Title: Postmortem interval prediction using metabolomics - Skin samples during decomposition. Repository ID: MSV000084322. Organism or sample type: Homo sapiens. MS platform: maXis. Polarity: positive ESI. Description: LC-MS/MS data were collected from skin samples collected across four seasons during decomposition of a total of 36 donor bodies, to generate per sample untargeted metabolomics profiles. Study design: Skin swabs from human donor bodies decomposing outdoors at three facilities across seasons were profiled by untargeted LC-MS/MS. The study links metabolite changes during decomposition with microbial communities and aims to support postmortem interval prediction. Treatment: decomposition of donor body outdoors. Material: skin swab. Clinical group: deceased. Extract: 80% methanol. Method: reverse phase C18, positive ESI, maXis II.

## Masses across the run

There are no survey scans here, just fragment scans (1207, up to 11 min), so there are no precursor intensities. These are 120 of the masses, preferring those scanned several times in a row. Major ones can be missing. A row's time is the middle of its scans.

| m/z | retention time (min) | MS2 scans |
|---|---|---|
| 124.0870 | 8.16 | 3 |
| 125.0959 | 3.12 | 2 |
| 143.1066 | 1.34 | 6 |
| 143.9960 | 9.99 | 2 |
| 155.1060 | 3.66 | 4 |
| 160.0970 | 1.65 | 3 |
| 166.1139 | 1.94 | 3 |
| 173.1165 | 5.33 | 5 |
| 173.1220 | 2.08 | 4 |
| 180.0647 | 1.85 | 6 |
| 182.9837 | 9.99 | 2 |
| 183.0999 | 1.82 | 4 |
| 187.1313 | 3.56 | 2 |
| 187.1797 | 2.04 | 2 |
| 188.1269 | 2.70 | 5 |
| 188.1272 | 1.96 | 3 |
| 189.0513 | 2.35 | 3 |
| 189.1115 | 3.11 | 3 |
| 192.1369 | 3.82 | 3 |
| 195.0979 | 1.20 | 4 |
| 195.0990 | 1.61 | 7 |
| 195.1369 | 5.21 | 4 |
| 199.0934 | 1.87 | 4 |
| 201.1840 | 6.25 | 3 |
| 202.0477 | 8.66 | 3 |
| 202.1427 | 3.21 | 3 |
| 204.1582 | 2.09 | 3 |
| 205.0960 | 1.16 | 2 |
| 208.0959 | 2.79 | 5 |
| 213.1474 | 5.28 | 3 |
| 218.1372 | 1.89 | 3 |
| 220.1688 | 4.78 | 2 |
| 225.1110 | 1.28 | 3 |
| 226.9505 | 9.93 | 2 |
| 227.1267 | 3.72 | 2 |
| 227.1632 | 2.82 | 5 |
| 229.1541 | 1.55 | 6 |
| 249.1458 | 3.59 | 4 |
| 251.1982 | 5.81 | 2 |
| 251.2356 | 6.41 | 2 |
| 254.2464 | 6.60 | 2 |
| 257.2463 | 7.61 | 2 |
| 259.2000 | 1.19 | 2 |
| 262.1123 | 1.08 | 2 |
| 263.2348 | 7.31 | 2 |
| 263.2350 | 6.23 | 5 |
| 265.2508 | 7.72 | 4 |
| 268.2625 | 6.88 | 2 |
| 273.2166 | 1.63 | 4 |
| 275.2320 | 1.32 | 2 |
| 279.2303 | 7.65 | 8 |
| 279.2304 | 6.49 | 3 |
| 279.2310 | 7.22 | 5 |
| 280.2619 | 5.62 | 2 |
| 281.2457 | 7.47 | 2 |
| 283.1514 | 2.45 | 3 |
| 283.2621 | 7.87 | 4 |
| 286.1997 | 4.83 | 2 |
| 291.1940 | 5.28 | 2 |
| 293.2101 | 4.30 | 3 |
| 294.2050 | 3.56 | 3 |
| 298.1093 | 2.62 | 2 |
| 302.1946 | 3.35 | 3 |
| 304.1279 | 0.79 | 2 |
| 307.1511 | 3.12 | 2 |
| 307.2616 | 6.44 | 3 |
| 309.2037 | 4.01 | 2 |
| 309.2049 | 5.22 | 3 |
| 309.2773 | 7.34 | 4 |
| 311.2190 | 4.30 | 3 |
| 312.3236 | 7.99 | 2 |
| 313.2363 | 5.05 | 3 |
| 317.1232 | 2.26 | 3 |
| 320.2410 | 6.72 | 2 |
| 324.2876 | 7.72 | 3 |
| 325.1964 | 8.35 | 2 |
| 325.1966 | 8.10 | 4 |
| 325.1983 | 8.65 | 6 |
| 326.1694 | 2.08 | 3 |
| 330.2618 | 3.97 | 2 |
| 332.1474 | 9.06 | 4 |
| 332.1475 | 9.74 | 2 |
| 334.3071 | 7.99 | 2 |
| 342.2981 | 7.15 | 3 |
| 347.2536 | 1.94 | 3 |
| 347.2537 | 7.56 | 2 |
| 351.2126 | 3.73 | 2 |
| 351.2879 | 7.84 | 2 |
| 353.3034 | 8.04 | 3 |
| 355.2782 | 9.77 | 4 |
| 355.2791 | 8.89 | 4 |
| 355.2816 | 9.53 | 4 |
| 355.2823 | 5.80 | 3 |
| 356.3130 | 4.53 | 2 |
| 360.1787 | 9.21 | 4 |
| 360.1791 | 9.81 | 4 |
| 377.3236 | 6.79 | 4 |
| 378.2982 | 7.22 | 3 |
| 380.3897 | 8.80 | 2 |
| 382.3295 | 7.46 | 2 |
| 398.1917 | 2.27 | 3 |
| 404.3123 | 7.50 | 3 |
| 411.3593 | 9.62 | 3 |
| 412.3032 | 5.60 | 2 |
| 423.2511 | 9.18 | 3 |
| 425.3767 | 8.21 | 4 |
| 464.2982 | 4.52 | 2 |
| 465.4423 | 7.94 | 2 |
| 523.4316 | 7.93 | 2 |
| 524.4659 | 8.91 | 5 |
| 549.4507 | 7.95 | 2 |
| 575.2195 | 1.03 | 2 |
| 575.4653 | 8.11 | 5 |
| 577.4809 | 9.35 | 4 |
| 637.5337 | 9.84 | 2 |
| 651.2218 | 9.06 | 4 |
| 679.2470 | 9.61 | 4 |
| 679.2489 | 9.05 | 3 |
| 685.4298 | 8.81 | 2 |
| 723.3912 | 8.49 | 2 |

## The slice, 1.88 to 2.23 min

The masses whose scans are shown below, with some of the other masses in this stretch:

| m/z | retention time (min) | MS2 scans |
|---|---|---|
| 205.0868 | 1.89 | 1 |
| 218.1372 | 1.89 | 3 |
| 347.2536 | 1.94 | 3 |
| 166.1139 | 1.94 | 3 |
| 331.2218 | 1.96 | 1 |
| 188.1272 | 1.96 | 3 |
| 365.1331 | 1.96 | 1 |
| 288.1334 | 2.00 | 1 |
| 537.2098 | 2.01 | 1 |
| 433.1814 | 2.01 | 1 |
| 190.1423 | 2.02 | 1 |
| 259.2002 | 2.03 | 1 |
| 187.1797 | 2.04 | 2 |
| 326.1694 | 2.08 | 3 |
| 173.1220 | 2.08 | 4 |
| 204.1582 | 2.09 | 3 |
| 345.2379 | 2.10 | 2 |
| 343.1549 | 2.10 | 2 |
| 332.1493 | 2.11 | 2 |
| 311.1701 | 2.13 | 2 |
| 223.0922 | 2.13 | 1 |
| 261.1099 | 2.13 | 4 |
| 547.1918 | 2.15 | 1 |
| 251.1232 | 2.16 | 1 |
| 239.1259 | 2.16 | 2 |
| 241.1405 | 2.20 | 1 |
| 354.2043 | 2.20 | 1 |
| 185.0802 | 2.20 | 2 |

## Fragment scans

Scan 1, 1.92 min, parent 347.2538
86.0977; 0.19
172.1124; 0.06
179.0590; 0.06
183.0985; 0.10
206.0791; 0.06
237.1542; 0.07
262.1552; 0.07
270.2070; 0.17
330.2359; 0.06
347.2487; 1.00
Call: Low-mass fragments fit 86.0977 C5H12N+. Candidate ion formulas, none certain: C17H35N2O5+, score 0.15.

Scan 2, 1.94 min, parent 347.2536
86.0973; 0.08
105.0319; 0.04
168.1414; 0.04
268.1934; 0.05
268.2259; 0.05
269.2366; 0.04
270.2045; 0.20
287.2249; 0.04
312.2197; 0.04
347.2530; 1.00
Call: Precursor loses H2O + NH3 to 312.2197. Candidate ion formulas, none certain: C17H35N2O5+, score 0.76. The first would be C17H34N2O5 as [M+H]+. Assuming C17H35N2O5+: fragment formulas: 312.2197 C17H30NO4+, 287.2249 C16H31O4+, 270.2045 C15H28NO3+, 268.2259 C16H30NO2+, 268.1934 C15H26NO3+, 105.0319 C7H5O+, 86.0973 C5H12N+.

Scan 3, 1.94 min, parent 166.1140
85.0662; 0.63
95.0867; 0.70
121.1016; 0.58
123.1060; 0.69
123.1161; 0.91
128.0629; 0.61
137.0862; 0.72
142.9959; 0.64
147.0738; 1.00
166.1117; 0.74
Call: No annotation.

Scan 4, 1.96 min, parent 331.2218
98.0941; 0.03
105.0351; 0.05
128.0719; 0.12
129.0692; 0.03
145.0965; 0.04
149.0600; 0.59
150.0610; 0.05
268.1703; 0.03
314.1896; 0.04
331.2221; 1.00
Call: Candidate ion formulas, none certain: C16H31N2O5+, score 0.27.

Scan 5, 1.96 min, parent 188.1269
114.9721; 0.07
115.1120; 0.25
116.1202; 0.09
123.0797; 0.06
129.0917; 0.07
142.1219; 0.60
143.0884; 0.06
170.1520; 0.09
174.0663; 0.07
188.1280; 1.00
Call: C9H18NO3+; most likely C9H17NO3 as [M+H]+. No structure assigned.
Annotated peaks:
- 188.1280: C9H18NO3+ (precursor)
- 142.1219: C8H16NO+ loss of CH2O2
- 129.0917: C7H13O2+ loss of C2H5NO
- 123.0797: C8H11O+
- 115.1120: C7H15O+ loss of C2H3NO2

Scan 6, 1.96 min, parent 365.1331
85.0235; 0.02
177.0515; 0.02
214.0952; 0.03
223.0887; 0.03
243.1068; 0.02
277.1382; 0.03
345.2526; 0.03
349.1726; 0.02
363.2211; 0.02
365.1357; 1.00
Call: Ion formula probably C20H22NaO5+. This ion alone may not settle the call.

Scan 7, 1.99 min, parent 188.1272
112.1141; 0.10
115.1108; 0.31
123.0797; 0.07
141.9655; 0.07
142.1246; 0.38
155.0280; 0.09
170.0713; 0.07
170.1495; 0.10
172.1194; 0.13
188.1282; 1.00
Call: C9H18NO3+; most likely C9H17NO3 as [M+H]+. No structure assigned.

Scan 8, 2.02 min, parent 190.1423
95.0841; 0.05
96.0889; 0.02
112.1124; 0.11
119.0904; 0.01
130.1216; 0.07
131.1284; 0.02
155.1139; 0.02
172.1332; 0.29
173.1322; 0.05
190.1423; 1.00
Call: C9H20NO3+; most likely C9H19NO3 as [M+H]+. No structure assigned. A better scan would help confirm this.
Annotated peaks:
- 190.1423: C9H20NO3+ (precursor)
- 172.1332: C9H18NO2+ loss of H2O
- 130.1216: C7H16NO+ loss of C2H4O2
- 112.1124: C7H14N+ loss of C2H6O3
- 95.0841: C7H11+
Chance of each structure for C9H19NO3 [M+H]+:
- CCCCCC(O)C(N)CC(=O)O (in silico), p=11%
- something else, p=89%

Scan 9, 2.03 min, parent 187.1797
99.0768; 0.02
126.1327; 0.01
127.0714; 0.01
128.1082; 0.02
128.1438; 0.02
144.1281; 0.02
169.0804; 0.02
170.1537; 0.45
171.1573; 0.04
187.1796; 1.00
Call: C10H23N2O+; most likely C10H22N2O as [M+H]+. No structure assigned. A better scan would help confirm this.
Annotated peaks:
- 187.1796: C10H23N2O+ (precursor)
- 170.1537: C10H20NO+ loss of NH3
- 128.1082: C7H14NO+ loss of C3H9N

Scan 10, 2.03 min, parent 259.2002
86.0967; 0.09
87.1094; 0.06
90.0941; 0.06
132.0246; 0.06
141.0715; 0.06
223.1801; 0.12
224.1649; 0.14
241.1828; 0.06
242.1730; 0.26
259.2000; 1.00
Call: Precursor loses NH3 to 242.1730, H2O + NH3 to 224.1649, 2 H2O to 223.1801. Candidate ion formulas, none certain: C13H27N2O3+, score 0.72. The first would be C13H26N2O3 as [M+H]+. Assuming C13H27N2O3+: fragments: 242.1730 C13H24NO3+, 224.1649 C13H22NO2+, 223.1801 C13H23N2O+, 141.0715 C11H9+, 86.0967 C5H12N+.

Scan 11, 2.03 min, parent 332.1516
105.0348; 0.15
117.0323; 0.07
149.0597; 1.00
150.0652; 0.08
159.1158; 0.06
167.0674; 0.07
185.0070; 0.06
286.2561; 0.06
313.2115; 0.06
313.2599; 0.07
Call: Composition C18H22NO5+; not identified further. A better scan would help confirm this.
Annotated peaks:
- 159.1158: C12H15+
- 149.0597: C9H9O2+
- 117.0323: C8H5O+
- 105.0348: C7H5O+

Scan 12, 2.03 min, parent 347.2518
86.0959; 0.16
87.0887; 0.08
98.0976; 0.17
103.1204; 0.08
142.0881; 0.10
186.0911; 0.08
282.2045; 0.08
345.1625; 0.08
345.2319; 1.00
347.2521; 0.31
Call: Low-mass fragments fit 142.0881 C7H12NO2+, 98.0976 C6H12N+, 86.0959 C5H12N+.

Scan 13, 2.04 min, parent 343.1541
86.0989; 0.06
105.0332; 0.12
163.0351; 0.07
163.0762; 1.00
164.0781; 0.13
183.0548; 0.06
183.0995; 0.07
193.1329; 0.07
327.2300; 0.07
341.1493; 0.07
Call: Tentatively Di(propylene glycol) dibenzoate, CC(COCC(C)OC(=O)c1ccccc1)OC(=O)c1ccccc1 (C20H22O5, [M+H]+).
Annotated peaks:
- 163.0762: C10H11O2+
- 105.0332: C7H5O+
Chance of each structure for C20H22O5 [M+H]+:
- Di(propylene glycol) dibenzoate, CC(COCC(C)OC(=O)c1ccccc1)OC(=O)c1ccccc1, p=52%
- 2-(2-benzoyloxypropoxy)propyl benzoate, CC(COC(=O)c1ccccc1)OCC(C)OC(=O)c1ccccc1, p=4%
- something else, p=44%

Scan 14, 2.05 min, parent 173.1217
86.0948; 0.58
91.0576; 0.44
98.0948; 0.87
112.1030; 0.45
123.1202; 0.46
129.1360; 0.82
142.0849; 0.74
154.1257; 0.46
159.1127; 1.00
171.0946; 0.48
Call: Low-mass fragments fit 98.0948 C6H12N+.

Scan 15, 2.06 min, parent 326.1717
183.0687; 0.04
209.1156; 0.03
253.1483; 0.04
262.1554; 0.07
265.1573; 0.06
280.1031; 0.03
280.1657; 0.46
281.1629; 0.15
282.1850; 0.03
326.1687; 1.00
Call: Precursor loses CH2O2 to 280.1657, CH2O2 + H2O to 262.1554.

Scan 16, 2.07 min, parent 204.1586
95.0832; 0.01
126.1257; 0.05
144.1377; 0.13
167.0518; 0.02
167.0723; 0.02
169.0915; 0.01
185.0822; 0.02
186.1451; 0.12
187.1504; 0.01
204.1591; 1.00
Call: Ion formula probably C10H22NO3+. A better scan would help confirm this.

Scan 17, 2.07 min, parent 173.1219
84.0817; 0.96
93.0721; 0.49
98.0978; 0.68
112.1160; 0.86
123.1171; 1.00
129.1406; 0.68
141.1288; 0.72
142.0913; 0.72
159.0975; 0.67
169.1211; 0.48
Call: Not annotated.

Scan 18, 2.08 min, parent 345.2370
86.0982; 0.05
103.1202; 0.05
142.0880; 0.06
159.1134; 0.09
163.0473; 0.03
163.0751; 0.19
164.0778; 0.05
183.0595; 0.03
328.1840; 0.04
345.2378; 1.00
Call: Low-mass fragments fit 142.0880 C7H12NO2+, 86.0982 C5H12N+. Candidate ion formulas, none certain: C17H33N2O5+, score 0.17.

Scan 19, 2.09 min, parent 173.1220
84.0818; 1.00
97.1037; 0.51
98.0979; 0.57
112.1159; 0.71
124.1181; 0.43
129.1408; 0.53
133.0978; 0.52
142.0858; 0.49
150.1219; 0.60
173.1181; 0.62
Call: Not annotated.

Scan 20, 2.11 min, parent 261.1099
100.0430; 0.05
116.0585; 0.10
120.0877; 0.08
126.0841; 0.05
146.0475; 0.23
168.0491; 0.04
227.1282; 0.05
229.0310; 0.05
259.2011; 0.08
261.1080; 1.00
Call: Ion formula probably C13H18NaO4+. This ion alone may not settle the call.

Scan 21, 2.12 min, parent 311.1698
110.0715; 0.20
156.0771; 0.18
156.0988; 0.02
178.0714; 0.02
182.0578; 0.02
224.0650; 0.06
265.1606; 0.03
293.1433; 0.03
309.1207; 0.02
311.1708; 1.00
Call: C14H23N4O4+; most likely C14H22N4O4 as [M+H]+. No structure assigned.
Annotated peaks:
- 311.1708: C14H23N4O4+ (precursor)
- 224.0650: C9H10N3O4+ loss of C5H13N
- 156.0771: C6H10N3O2+
- 110.0715: C5H8N3+
Chance of each structure for C14H22N4O4 [M+H]+:
- CC(=O)NCCCCCC(=O)NC(Cc1cnc[nH]1)C(=O)O (in silico), p=8%
- CC(=O)NC(CC(C)C)C(=O)NC(Cc1cnc[nH]1)C(=O)O (in silico), p=3%
- CCCCCC(=O)NCC(=O)NC(Cc1cnc[nH]1)C(=O)O (in silico), p=3%
- something else, p=86%

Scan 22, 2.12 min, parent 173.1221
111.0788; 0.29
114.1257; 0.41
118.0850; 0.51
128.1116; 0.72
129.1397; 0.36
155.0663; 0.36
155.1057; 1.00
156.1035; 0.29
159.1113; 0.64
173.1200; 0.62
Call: No annotation.

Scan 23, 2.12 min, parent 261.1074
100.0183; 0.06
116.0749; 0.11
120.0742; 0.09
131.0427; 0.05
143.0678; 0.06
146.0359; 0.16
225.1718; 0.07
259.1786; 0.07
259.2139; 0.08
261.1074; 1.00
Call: Ion formula probably C13H18NaO4+. This ion alone may not settle the call.

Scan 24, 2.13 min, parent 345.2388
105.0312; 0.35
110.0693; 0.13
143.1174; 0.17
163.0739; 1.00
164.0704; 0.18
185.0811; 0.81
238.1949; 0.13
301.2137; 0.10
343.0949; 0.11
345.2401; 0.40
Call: Candidate ion formulas, none certain: C17H33N2O5+, score 0.25.

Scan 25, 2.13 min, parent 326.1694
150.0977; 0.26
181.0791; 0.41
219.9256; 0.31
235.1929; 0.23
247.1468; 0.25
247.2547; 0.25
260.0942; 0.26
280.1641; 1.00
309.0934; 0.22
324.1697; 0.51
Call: Precursor loses CH2O2 to 280.1641.

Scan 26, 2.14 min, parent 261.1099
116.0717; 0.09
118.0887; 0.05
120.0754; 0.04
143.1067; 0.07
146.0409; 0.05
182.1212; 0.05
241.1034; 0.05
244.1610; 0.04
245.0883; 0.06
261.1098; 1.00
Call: Ion formula probably C13H18NaO4+. This ion alone may not settle the call.

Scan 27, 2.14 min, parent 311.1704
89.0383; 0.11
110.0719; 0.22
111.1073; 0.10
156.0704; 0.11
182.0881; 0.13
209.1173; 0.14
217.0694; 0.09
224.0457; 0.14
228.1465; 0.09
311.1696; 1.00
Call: Ion formula probably C14H23N4O4+. A better scan would help confirm this.

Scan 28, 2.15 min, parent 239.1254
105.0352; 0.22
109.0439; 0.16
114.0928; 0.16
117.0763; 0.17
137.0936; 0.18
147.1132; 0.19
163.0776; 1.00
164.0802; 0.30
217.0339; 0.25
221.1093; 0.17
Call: Composition C13H19O4+; not identified further. A better scan would help confirm this. Much of the strong signal is not assigned to this ion.

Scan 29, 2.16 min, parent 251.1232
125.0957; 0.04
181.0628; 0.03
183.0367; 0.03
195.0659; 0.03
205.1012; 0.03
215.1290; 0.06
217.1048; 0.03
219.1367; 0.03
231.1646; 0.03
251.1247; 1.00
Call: Ion formula probably C12H20NaO4+. This ion alone may not settle the call.

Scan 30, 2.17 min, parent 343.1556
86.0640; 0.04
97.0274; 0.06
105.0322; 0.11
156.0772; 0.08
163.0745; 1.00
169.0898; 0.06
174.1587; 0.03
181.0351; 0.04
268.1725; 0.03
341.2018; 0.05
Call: Likely Di(propylene glycol) dibenzoate, CC(COCC(C)OC(=O)c1ccccc1)OC(=O)c1ccccc1 or a close isomer (C20H22O5, [M+H]+).
Annotated peaks:
- 163.0745: C10H11O2+
- 105.0322: C7H5O+
- 97.0274: C5H5O2+
Chance of each structure for C20H22O5 [M+H]+:
- Di(propylene glycol) dibenzoate, CC(COCC(C)OC(=O)c1ccccc1)OC(=O)c1ccccc1, p=43%
- 2-(2-benzoyloxypropoxy)propyl benzoate, CC(COC(=O)c1ccccc1)OCC(C)OC(=O)c1ccccc1, p=4%
- something else, p=53%

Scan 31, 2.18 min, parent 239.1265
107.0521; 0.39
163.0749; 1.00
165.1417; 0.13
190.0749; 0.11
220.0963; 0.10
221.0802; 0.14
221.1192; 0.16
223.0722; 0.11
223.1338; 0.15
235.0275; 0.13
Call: Ion formula probably C13H19O4+.

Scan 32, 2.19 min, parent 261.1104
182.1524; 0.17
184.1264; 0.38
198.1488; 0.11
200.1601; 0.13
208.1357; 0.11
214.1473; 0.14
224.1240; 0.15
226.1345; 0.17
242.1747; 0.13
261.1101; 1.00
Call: No confident match or formula.

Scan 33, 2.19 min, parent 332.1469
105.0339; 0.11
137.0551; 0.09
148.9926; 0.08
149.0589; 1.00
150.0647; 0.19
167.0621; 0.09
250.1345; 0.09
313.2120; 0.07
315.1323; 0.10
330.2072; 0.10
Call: Composition C18H22NO5+; not identified further. A better scan would help confirm this.
Annotated peaks:
- 149.0589: C9H9O2+
- 105.0339: C7H5O+

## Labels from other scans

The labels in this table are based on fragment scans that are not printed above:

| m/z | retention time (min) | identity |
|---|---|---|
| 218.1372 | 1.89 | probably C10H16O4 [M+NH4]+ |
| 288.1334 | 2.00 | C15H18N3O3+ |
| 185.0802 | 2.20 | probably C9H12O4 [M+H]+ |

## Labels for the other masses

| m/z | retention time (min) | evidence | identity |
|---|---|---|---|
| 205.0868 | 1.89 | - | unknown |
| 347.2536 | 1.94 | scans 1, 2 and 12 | unknown |
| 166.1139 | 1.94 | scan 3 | unknown |
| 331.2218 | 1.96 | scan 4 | unknown |
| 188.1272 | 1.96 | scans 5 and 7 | probably C9H17NO3 [M+H]+ |
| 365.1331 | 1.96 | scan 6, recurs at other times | tentatively C20H22NaO5+ (perhaps background, or a peak's tail) |
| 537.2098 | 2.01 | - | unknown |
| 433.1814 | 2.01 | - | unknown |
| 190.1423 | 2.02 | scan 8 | probably C9H19NO3 [M+H]+ |
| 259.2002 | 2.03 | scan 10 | unknown |
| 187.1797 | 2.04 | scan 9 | probably C10H22N2O [M+H]+ |
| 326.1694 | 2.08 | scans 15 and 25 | unknown |
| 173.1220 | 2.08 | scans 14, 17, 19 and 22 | unknown |
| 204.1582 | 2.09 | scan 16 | tentatively C10H22NO3+ |
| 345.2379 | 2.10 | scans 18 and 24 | unknown |
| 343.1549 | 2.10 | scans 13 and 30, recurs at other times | likely Di(propylene glycol) dibenzoate or an isomer, C20H22O5 [M+H]+, usually a lab contaminant (perhaps background, or a peak's tail) |
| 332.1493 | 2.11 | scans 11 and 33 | probably C18H22NO5+ |
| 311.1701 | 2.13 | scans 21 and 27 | probably C14H22N4O4 [M+H]+ |
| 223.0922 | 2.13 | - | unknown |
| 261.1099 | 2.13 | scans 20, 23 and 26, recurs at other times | tentatively C13H18NaO4+ (perhaps background, or a peak's tail) |
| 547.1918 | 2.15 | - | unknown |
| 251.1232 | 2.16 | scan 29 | tentatively C12H20NaO4+ |
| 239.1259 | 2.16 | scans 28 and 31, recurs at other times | probably C13H19O4+ (the spectrum may be mixed) (perhaps background, or a peak's tail) |
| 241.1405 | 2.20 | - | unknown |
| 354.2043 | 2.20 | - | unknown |